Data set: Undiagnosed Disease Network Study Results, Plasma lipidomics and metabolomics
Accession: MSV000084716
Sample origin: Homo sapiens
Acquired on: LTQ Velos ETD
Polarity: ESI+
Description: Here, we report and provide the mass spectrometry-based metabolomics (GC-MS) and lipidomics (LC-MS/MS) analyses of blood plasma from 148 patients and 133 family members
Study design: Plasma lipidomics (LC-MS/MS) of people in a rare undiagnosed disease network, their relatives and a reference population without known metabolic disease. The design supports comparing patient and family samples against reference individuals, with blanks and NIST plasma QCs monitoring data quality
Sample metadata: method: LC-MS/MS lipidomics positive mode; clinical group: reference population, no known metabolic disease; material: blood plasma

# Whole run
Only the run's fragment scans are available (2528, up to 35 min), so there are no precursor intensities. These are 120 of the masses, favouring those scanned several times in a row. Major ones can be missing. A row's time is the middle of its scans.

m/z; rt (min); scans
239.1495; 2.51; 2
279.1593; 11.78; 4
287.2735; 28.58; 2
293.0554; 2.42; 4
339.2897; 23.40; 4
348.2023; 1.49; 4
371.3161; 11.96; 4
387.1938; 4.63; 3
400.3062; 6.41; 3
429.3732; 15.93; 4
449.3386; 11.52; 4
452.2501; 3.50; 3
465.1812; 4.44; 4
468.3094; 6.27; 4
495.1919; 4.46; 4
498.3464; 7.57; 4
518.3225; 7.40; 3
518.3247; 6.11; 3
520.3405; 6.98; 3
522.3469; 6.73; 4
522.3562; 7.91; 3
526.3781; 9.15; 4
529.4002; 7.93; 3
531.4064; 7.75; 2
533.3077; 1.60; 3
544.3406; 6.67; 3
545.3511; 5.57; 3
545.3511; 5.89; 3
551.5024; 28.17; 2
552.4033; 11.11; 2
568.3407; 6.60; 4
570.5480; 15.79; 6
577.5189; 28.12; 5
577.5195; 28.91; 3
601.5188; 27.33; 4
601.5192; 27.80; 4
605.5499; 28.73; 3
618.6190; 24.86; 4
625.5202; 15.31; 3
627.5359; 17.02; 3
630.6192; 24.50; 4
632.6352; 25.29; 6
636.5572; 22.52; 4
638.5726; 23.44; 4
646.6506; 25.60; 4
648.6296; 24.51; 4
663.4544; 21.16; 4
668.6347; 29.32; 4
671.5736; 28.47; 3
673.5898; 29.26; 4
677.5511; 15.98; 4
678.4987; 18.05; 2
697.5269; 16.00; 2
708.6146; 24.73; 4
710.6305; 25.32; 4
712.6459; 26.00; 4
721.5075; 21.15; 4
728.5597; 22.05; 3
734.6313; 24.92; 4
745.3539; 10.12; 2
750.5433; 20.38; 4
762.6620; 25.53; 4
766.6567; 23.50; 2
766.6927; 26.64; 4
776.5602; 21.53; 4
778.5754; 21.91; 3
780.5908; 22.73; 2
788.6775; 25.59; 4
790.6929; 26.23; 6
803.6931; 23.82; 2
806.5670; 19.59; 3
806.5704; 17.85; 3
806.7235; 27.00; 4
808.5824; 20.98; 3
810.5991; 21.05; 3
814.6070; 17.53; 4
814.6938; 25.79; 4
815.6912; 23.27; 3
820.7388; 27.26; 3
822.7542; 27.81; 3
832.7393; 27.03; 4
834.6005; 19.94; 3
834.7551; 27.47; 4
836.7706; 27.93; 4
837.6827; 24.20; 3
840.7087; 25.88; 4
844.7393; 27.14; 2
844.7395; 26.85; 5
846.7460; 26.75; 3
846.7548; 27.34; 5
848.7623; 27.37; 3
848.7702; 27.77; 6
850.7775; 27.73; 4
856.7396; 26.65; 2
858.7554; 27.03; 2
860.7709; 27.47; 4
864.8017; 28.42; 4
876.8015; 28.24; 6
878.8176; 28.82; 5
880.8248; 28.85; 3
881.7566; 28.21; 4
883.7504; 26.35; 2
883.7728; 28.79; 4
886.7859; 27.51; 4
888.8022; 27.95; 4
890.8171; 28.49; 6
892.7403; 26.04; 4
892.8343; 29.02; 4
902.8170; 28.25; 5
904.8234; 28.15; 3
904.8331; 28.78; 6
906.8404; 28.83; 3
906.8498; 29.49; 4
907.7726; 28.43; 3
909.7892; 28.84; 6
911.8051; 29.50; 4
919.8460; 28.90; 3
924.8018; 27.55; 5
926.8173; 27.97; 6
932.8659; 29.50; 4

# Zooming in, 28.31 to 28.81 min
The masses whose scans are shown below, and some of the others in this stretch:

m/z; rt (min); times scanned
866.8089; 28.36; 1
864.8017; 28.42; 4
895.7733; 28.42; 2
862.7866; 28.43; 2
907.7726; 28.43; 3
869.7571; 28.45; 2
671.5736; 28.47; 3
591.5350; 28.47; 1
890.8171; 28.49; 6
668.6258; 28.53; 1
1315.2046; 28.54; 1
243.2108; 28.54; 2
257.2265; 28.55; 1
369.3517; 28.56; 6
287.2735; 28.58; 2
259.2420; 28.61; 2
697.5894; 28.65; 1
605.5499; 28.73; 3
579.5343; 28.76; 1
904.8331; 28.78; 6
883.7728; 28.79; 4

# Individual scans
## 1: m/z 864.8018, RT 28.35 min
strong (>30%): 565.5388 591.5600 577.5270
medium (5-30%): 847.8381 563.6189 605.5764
The ion is C54H106NO6+. A better scan would help confirm this.

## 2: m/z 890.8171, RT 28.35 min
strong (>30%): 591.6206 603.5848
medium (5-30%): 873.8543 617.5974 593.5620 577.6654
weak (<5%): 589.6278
The ion is C56H108NO6+. A better scan would help confirm this.

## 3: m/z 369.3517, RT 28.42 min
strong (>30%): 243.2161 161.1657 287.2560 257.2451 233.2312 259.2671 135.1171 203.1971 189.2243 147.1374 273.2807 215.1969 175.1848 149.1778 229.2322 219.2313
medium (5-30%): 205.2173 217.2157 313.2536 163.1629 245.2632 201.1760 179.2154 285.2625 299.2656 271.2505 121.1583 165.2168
Best ion formula, uncertain: C27H45+. A better scan would help confirm this. Some main peaks are unassigned, so the spectrum may be mixed.

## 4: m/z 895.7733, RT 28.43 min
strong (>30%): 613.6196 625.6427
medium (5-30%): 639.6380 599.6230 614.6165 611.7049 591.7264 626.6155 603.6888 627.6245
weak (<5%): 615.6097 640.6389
The ion is C56H104NaO6+. A better scan would help confirm this.

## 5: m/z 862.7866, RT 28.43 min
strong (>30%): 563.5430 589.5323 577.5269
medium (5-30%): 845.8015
Best ion formula, uncertain: C54H104NO6+.

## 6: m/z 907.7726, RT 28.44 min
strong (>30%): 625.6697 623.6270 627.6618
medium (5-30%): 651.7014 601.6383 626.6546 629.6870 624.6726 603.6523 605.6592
The ion is C57H104NaO6+. A better scan would help confirm this.

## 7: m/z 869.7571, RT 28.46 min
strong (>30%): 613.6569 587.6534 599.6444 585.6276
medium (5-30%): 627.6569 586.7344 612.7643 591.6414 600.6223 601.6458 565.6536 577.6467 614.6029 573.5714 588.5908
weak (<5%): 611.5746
The ion is C54H102NaO6+. A better scan would help confirm this.

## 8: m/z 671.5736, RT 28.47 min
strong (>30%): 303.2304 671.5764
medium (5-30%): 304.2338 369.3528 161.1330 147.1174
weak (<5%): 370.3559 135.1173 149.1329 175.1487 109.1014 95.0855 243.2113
A weak lead: CE 18:2, C45H76O2, [M+Na]+. Confidence 0.57.
Peak formulas, by exact mass: 147.1174 C11H15+; 161.1330 C12H17+; 303.2304 C18H32NaO2+; 369.3528 C27H45+; 671.5764 C45H76NaO2+ precursor

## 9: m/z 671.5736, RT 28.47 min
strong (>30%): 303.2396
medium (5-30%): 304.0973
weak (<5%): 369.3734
The ion is C45H76NaO2+. A better scan would help confirm this. Some main peaks are unassigned, so the spectrum may be mixed.

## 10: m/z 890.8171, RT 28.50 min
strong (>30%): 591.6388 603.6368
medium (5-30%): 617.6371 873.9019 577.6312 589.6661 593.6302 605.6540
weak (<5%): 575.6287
The ion is C56H108NO6+. A better scan would help confirm this.

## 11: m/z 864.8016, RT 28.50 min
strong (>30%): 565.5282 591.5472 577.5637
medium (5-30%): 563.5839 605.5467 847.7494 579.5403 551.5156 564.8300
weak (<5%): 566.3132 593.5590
The ion is C54H106NO6+. A better scan would help confirm this.

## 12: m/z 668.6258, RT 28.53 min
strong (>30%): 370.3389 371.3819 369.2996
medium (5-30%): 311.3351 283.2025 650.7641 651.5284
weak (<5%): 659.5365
Best ion formula, uncertain: C45H80NO2+. The selected precursor is its M+2 isotope peak.

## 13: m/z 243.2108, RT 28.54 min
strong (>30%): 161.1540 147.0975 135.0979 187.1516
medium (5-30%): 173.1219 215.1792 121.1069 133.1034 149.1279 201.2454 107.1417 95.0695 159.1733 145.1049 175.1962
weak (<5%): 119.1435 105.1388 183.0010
The ion is C18H27+. A better scan would help confirm this. Some main peaks are unassigned, so the spectrum may be mixed.

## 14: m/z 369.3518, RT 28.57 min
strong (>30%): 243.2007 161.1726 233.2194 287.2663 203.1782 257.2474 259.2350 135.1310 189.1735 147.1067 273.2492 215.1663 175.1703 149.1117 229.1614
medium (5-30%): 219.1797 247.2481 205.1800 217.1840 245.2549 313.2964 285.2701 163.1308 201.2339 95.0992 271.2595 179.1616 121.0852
The ion is C27H45+. A better scan would help confirm this. Some main peaks are unassigned, so the spectrum may be mixed.

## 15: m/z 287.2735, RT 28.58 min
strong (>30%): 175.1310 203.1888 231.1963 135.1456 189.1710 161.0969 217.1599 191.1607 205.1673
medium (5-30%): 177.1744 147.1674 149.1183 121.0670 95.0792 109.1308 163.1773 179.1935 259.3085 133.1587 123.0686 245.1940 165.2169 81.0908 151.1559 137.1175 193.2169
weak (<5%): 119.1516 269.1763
The ion is C21H35+. A better scan would help confirm this. Some main peaks are unassigned, so the spectrum may be mixed.

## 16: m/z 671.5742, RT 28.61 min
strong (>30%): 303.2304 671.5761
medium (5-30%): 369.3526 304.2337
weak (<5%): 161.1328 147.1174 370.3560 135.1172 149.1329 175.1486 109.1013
A weak lead: CE 18:2, C45H76O2, [M+Na]+. Confidence 0.57.
Peak formulas, by exact mass: 147.1174 C11H15+; 161.1328 C12H17+; 303.2304 C18H32NaO2+; 369.3526 C27H45+; 671.5761 C45H76NaO2+ precursor

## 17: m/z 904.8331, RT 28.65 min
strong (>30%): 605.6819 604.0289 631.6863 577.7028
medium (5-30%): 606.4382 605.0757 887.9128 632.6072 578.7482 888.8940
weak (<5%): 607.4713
Best ion formula, uncertain: C57H110NO6+.

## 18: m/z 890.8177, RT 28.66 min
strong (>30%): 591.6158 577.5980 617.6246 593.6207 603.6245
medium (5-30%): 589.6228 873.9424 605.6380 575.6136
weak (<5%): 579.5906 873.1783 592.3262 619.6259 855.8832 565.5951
Best ion formula, uncertain: C56H108NO6+.

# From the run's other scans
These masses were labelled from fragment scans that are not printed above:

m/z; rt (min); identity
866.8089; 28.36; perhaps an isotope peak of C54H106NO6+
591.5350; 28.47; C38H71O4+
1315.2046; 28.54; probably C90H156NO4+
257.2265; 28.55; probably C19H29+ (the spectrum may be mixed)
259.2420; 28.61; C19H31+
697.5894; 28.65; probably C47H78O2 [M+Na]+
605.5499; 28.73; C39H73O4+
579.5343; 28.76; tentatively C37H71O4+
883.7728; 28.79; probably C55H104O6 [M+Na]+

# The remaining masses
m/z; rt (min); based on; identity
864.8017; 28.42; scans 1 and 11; probably C54H106NO6+
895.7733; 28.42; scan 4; probably C56H104NaO6+
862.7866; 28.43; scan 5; tentatively C54H104NO6+
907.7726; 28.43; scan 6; probably C57H104NaO6+
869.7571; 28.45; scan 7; probably C54H102NaO6+
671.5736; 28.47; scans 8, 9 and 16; tentatively CE 18:2, C45H76O2 [M+Na]+
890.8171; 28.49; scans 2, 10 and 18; probably C56H108NO6+
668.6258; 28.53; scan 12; perhaps an isotope peak of C45H80NO2+
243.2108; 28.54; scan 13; probably C18H27+ (the spectrum may be mixed)
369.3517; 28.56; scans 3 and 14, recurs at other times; tentatively C27H45+ (the spectrum may be mixed) (perhaps background, or a peak's tail)
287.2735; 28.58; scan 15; probably C21H35+ (the spectrum may be mixed)
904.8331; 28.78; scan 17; tentatively C57H110NO6+